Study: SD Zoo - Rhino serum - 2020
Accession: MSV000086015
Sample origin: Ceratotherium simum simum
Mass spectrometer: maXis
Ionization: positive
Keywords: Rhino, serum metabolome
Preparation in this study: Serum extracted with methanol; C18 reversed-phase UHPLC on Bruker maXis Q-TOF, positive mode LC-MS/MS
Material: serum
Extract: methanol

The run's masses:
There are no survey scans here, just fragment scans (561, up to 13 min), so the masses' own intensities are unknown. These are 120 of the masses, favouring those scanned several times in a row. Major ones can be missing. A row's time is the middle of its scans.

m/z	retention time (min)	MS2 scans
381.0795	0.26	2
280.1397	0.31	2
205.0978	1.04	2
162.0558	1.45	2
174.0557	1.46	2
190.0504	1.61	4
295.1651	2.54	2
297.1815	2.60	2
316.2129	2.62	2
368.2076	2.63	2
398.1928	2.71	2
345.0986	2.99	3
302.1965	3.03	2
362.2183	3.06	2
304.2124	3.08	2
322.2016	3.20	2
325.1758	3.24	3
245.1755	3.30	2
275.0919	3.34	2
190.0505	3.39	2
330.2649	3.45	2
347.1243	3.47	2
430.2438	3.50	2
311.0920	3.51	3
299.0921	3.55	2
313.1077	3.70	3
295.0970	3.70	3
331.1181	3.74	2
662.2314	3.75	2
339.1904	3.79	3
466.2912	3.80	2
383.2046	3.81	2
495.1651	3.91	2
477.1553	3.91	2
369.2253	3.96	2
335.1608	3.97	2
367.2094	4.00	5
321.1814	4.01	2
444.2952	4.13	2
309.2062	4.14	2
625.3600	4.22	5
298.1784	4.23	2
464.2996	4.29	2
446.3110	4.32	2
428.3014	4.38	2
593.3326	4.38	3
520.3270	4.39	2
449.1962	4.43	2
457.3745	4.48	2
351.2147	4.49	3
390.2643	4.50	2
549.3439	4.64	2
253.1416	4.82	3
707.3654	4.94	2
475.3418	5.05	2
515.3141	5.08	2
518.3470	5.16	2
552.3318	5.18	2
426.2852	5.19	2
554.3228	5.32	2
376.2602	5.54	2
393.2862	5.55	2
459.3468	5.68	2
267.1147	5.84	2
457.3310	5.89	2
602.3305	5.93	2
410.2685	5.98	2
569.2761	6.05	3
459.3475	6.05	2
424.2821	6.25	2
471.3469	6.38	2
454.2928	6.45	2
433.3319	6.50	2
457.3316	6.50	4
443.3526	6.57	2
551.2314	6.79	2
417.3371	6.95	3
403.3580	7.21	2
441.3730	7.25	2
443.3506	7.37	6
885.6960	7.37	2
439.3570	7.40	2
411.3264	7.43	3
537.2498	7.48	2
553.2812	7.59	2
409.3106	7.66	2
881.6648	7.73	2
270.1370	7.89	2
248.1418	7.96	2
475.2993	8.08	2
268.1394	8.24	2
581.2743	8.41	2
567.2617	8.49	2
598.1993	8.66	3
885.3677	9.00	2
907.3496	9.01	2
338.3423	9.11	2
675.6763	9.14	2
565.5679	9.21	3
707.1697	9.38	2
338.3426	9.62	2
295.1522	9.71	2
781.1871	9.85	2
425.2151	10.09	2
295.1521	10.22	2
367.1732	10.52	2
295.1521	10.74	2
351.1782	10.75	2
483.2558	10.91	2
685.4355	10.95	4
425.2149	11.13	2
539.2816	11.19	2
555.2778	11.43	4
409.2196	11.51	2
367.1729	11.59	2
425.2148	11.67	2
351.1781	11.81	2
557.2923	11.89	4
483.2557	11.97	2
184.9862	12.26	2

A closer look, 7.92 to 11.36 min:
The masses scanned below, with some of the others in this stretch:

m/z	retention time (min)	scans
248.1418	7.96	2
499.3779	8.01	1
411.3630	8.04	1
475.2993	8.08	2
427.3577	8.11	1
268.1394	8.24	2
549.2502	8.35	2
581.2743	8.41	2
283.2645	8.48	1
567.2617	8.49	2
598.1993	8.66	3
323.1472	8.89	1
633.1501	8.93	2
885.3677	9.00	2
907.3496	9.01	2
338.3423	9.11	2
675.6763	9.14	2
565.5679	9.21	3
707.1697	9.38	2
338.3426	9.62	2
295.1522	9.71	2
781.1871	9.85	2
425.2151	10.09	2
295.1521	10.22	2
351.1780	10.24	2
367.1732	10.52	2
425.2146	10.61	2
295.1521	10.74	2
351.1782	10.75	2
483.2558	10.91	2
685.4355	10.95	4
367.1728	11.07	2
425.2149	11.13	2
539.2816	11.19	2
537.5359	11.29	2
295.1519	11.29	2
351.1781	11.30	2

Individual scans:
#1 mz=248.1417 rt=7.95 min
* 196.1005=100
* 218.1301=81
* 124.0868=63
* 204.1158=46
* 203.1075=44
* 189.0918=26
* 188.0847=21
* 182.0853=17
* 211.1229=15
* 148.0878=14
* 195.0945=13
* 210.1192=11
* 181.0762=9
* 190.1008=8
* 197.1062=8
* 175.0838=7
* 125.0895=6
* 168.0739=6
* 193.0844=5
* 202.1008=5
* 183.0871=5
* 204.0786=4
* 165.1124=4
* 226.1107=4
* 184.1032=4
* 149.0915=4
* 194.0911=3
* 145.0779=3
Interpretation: Likely calcium adduct ion: CaC9H24N2O3+.

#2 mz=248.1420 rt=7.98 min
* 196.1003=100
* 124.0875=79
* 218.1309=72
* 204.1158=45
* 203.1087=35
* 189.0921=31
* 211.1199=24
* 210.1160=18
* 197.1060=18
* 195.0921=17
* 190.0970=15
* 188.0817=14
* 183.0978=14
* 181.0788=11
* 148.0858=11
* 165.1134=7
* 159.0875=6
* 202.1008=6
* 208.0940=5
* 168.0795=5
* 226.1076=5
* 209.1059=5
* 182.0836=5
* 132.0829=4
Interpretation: Likely calcium adduct ion: CaC9H24N2O3+.

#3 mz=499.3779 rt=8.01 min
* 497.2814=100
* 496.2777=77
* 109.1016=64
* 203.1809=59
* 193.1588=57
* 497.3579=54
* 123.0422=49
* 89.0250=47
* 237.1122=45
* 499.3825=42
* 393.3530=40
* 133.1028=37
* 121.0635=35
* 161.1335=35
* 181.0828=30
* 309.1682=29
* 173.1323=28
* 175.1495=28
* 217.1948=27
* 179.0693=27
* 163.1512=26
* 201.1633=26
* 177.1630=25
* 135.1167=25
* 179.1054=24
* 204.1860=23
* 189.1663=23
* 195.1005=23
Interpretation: Tentative composition C32H51O4+.

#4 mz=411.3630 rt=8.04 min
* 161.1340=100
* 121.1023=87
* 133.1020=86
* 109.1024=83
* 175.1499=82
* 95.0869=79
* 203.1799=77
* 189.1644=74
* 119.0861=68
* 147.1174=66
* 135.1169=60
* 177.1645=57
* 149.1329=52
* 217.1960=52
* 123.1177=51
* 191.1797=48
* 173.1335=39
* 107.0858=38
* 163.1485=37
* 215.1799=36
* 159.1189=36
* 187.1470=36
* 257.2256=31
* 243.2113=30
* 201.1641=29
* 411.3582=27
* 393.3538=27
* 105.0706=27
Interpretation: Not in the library, but it fragments like Soyaspongenol C (CC1(C)C=CC2(C)CCC3(C)C(=CCC4C5(C)CCC(O)C(C)(CO)C5CCC43C)C2C1) offset by -30.0106 = -CH2O. So [M+H]+ of C29H46O. The link is tentative.
Annotated peaks:
95.0869 = C7H11+
105.0706 = C8H9+
107.0858 = C8H11+
109.1024 = C8H13+
119.0861 = C9H11+
121.1023 = C9H13+
123.1177 = C9H15+
133.1020 = C10H13+
135.1169 = C10H15+
147.1174 = C11H15+
149.1329 = C11H17+
161.1340 = C12H17+
163.1485 = C12H19+
173.1335 = C13H17+
175.1499 = C13H19+
177.1645 = C13H21+
189.1644 = C14H21+
191.1797 = C14H23+
201.1641 = C15H21+
203.1799 = C15H23+
215.1799 = C16H23+
217.1960 = C16H25+
393.3538 = C29H45+

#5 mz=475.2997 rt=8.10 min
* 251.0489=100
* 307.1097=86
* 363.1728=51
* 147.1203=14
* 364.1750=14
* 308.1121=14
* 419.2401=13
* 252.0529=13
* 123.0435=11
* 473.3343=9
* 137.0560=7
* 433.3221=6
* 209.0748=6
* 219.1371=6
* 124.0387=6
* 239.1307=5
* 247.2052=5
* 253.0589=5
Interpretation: C28H44O4P+; most likely C28H43O4P as [M+H]+. No structure assigned. Likely class: Organic phosphoric acids and derivatives.
Annotated peaks:
251.0489 = C12H12O4P+
307.1097 = C16H20O4P+
363.1728 = C20H28O4P+

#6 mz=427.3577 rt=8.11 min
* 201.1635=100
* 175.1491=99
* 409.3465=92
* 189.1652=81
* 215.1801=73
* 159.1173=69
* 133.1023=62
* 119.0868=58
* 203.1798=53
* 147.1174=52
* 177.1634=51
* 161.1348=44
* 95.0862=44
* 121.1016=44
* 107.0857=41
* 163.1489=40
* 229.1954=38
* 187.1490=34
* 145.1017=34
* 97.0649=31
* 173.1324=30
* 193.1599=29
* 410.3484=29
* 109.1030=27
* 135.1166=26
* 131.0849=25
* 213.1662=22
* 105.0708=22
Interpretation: The ion is C29H47O2+.
Annotated peaks:
95.0862 = C7H11+
97.0649 = C6H9O+
105.0708 = C8H9+
107.0857 = C8H11+
119.0868 = C9H11+
121.1016 = C9H13+
133.1023 = C10H13+
145.1017 = C11H13+
147.1174 = C11H15+
159.1173 = C12H15+
163.1489 = C12H19+
175.1491 = C13H19+
187.1490 = C14H19+
189.1652 = C14H21+
193.1599 = C13H21O+
203.1798 = C15H23+
213.1662 = C16H21+
215.1801 = C16H23+
229.1954 = C17H25+

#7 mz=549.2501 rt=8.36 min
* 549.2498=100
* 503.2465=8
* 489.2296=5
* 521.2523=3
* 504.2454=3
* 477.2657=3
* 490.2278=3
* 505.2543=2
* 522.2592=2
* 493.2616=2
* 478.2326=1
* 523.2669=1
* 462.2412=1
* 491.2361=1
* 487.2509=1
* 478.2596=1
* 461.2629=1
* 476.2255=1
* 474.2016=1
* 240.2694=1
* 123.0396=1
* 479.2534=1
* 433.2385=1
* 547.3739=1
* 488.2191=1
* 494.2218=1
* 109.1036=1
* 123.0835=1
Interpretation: Neutral losses: CH2O2 to 503.2465, C2H4O2 to 489.2296.

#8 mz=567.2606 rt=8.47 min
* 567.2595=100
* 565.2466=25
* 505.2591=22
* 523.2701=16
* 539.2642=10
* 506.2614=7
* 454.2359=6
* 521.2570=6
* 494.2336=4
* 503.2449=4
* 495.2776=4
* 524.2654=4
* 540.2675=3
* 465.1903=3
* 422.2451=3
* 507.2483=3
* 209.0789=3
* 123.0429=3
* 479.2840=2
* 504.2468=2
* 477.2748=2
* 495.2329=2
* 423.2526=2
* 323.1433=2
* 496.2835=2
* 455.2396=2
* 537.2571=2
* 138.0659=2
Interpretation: Neutral losses: CH2O2 to 521.2570, CH2O2 + H2O to 503.2449.

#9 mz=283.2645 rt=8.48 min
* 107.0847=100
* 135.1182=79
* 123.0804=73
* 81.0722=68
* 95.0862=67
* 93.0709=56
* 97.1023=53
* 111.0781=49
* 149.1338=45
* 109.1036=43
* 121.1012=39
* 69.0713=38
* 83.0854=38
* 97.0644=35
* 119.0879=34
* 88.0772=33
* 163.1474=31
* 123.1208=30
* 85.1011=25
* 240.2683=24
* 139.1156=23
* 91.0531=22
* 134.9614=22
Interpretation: The ion is C18H35O2+. A better scan would help confirm this.

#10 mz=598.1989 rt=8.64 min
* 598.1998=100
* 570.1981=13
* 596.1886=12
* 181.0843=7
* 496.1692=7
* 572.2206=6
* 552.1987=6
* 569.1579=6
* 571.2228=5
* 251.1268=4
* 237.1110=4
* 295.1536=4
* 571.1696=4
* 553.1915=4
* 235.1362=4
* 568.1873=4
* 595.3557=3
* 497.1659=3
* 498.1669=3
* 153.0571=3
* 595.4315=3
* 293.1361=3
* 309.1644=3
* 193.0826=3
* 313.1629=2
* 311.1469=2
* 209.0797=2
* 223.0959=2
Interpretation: Tentative composition C31H33N3NaO6S+.
Annotated peaks:
181.0843 = C8H14NaO3+
193.0826 = C6H13N2O5+
209.0797 = C9H14NaO4+
223.0959 = C10H16NaO4+
237.1110 = C11H18NaO4+
251.1268 = C12H20NaO4+
552.1987 = C30H31N3NaO4S+
598.1998 = precursor
Candidates for C31H33N3O6S [M+Na]+, with the chance of each:
zafirlukast, COc1cc(C(=O)NS(=O)(=O)c2ccccc2C)ccc1Cc1cn(C)c2ccc(NC(=O)OC3CCCC3)cc12 11%
other 89%

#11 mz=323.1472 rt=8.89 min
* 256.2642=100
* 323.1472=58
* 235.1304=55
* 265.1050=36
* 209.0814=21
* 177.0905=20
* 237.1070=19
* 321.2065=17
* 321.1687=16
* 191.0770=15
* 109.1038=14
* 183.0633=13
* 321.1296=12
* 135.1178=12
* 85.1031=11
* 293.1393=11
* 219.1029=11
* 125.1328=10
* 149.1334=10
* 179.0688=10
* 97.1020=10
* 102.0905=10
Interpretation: Tentative composition C15H24NaO6+. This spectrum alone may not be enough to confirm it.

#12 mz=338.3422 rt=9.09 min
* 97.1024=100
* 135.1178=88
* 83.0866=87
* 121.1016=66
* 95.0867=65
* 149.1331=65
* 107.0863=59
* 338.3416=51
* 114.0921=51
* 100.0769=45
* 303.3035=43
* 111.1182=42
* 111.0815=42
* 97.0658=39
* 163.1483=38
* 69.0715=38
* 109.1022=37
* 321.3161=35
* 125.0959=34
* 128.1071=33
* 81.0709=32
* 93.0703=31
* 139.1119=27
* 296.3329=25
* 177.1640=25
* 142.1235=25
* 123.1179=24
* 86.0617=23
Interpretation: The ion is C22H44NO+. Likely class: Fatty Acyls.
Annotated peaks:
81.0709 = C6H9+
83.0866 = C6H11+
93.0703 = C7H9+
95.0867 = C7H11+
97.0658 = C6H9O+
97.1024 = C7H13+
100.0769 = C5H10NO+
107.0863 = C8H11+
109.1022 = C8H13+
111.0815 = C7H11O+
111.1182 = C8H15+
114.0921 = C6H12NO+
121.1016 = C9H13+
123.1179 = C9H15+
125.0959 = C8H13O+
128.1071 = C7H14NO+
135.1178 = C10H15+
139.1119 = C9H15O+
142.1235 = C8H16NO+
149.1331 = C11H17+
163.1483 = C12H19+
177.1640 = C13H21+
296.3329 = C20H42N+
321.3161 = C22H41O+
338.3416 = precursor

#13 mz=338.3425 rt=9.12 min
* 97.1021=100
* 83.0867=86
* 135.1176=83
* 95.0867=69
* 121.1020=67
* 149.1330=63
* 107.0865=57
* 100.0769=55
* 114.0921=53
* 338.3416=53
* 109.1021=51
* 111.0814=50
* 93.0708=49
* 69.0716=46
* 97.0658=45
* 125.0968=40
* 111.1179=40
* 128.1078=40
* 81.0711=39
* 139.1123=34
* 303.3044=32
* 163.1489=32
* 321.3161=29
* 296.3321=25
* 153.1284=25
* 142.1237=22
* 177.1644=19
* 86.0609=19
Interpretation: The ion is C22H44NO+. Likely class: Fatty Acyls.
Annotated peaks:
81.0711 = C6H9+
83.0867 = C6H11+
86.0609 = C4H8NO+
93.0708 = C7H9+
95.0867 = C7H11+
97.0658 = C6H9O+
97.1021 = C7H13+
100.0769 = C5H10NO+
107.0865 = C8H11+
109.1021 = C8H13+
111.0814 = C7H11O+
111.1179 = C8H15+
114.0921 = C6H12NO+
121.1020 = C9H13+
125.0968 = C8H13O+
128.1078 = C7H14NO+
135.1176 = C10H15+
139.1123 = C9H15O+
142.1237 = C8H16NO+
149.1330 = C11H17+
153.1284 = C10H17O+
163.1489 = C12H19+
177.1644 = C13H21+
296.3321 = C20H42N+
321.3161 = C22H41O+
338.3416 = precursor

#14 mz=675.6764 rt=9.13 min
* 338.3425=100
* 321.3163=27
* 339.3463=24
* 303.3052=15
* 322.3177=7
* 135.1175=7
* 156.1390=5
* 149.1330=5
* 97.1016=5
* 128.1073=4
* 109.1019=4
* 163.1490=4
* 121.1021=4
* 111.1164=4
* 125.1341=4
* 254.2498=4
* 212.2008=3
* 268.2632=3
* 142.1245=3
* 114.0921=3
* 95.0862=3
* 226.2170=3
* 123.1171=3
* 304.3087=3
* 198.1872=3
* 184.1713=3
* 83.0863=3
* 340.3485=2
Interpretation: The ion is C44H87N2O2+.
Annotated peaks:
97.1016 = C7H13+
128.1073 = C7H14NO+
135.1175 = C10H15+
149.1330 = C11H17+
156.1390 = C9H18NO+
303.3052 = C22H39+
321.3163 = C22H41O+
338.3425 = C22H44NO+

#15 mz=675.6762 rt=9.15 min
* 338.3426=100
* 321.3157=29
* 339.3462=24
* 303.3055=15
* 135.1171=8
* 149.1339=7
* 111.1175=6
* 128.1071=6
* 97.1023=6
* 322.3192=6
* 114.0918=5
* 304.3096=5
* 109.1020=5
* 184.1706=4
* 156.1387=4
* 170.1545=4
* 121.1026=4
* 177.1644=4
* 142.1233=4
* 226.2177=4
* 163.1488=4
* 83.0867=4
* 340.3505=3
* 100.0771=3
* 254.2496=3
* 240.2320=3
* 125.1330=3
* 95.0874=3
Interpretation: The ion is C44H87N2O2+. Likely class: Fatty Acyls.
Annotated peaks:
97.1023 = C7H13+
109.1020 = C8H13+
111.1175 = C8H15+
114.0918 = C6H12NO+
128.1071 = C7H14NO+
135.1171 = C10H15+
149.1339 = C11H17+
156.1387 = C9H18NO+
184.1706 = C11H22NO+
303.3055 = C22H39+
321.3157 = C22H41O+
338.3426 = C22H44NO+

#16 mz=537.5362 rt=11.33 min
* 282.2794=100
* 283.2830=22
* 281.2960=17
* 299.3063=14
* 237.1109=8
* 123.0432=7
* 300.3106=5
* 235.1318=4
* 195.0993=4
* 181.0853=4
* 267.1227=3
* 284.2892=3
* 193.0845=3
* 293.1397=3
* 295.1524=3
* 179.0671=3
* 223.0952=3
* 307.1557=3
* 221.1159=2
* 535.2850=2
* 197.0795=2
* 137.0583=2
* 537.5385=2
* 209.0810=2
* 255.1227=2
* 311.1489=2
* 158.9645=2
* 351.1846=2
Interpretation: C34H69N2O2+; most likely C34H68N2O2 as [M+H]+. No structure assigned.
Annotated peaks:
281.2960 = C18H37N2+
282.2794 = C18H36NO+
299.3063 = C18H39N2O+
537.5385 = precursor
Candidates for C34H68N2O2 [M+H]+, with the chance of each:
N-[2-(hexadecanoylamino)ethyl]hexadecanamide, CCCCCCCCCCCCCCCC(=O)NCCNC(=O)CCCCCCCCCCCCCCC 49%
other 51%

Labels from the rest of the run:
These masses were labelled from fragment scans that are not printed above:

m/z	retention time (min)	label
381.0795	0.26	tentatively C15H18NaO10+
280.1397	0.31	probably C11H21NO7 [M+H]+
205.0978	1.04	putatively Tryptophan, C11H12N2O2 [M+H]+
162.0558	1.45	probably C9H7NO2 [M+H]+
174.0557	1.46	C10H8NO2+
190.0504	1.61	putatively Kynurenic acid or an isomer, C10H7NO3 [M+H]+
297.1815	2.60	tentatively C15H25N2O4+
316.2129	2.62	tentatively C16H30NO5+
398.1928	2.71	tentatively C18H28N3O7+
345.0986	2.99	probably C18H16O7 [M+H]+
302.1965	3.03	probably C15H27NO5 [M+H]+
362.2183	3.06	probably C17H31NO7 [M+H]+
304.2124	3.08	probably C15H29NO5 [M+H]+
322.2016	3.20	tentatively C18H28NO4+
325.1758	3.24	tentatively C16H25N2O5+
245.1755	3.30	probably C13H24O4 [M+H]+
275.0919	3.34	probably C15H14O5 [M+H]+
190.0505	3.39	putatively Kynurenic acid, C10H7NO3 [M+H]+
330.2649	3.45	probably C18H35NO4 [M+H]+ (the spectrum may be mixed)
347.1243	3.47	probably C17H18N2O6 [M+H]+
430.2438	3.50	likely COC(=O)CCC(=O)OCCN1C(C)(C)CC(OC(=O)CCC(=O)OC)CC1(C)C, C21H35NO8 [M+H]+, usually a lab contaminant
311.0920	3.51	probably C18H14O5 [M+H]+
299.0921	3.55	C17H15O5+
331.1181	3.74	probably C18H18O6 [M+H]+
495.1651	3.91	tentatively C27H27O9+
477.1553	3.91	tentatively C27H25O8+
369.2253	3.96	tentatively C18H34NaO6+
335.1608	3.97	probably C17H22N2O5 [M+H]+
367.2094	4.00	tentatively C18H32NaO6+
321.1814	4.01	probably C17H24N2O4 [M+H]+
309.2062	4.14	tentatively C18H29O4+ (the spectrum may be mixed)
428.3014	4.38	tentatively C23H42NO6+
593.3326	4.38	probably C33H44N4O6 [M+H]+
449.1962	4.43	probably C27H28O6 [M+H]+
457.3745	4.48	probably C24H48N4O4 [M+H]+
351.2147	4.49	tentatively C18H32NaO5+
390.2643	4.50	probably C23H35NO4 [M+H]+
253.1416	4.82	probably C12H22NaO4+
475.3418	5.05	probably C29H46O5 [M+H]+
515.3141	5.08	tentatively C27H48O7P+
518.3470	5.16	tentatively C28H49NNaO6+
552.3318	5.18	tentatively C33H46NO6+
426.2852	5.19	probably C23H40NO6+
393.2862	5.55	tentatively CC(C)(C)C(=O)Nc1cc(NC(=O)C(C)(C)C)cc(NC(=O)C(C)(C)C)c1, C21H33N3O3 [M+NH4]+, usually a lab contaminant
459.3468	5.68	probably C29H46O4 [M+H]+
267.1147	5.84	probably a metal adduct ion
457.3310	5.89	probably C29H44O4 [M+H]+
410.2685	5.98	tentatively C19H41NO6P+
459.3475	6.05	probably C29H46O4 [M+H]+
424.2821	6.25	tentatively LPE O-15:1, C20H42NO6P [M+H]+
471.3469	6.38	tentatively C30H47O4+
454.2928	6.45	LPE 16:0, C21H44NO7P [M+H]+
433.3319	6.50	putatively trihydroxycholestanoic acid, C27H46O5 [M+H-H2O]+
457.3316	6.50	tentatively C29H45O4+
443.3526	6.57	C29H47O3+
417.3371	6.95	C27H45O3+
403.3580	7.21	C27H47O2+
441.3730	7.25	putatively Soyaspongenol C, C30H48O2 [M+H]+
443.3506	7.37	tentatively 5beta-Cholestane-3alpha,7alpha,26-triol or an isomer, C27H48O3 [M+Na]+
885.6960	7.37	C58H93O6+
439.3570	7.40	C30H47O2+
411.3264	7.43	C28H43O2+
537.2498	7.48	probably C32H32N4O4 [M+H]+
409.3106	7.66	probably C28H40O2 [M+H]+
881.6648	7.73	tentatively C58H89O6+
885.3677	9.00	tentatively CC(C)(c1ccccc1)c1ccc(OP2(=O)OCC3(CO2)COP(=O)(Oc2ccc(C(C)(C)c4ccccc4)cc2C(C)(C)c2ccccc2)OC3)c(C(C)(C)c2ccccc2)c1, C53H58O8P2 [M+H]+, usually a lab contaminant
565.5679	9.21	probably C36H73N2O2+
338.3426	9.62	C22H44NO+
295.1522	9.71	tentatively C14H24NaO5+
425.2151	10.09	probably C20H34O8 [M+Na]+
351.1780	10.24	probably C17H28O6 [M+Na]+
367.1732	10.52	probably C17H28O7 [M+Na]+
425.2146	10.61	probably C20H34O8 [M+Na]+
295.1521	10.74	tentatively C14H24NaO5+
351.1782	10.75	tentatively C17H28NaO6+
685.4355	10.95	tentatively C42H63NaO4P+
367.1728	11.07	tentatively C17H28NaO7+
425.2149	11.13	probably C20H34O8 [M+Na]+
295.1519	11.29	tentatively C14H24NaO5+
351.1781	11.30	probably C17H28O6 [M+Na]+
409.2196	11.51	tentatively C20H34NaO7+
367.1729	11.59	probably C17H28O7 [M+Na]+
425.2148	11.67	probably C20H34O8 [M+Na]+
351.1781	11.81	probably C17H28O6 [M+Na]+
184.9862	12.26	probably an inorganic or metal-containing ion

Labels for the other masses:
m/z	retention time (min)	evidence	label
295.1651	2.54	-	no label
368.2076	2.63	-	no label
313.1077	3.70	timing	probably [M+H-H2O]+ of the molecule that gives 331.1181 (C18H18O6)
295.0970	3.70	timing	probably [M+H-2H2O]+ of the molecule that gives 331.1181 (C18H18O6)
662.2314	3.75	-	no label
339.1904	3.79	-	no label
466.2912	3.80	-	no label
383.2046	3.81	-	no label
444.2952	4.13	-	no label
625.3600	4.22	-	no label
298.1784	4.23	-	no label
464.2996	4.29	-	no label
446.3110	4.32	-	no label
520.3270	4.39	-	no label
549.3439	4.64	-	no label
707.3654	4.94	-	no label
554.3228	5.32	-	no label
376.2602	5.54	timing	probably [M+H]+ of the molecule that gives 393.2862 (C21H33N3O3), usually a lab contaminant
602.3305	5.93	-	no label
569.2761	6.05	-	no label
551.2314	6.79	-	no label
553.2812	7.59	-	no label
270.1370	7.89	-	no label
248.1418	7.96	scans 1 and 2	probably a calcium adduct ion
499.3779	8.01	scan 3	tentatively C32H51O4+
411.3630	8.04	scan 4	probably C29H46O [M+H]+
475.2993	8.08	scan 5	probably C28H43O4P [M+H]+
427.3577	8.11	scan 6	C29H47O2+
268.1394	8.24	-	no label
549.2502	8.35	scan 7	no label
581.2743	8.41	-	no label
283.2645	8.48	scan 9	probably C18H35O2+
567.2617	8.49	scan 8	no label
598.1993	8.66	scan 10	tentatively C31H33N3NaO6S+
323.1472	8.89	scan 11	tentatively C15H24NaO6+
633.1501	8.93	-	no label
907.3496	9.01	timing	probably [M+Na]+ of the molecule that gives 885.3677 (C53H58O8P2), usually a lab contaminant
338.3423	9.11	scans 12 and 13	C22H44NO+
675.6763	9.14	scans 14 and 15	C44H87N2O2+
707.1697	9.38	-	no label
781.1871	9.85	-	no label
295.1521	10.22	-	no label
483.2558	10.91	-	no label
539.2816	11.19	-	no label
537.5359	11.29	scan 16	probably C34H68N2O2 [M+H]+
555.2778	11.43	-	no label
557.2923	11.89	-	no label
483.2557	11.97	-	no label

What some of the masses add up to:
- At 3.74 min, 3 masses probably come from one molecule, C18H18O6: 331.1181 [M+H]+, 313.1077 [M+H-H2O]+ and 295.0970 [M+H-2H2O]+.
- At 5.55 min, 2 masses probably come from one molecule, tentatively CC(C)(C)C(=O)Nc1cc(NC(=O)C(C)(C)C)cc(NC(=O)C(C)(C)C)c1 (C21H33N3O3), usually a lab contaminant: 393.2862 [M+NH4]+ and 376.2602 [M+H]+.
- At 9.00 min, 2 masses probably come from one molecule, tentatively CC(C)(c1ccccc1)c1ccc(OP2(=O)OCC3(CO2)COP(=O)(Oc2ccc(C(C)(C)c4ccccc4)cc2C(C)(C)c2ccccc2)OC3)c(C(C)(C)c2ccccc2)c1 (C53H58O8P2), usually a lab contaminant: 885.3677 [M+H]+ and 907.3496 [M+Na]+.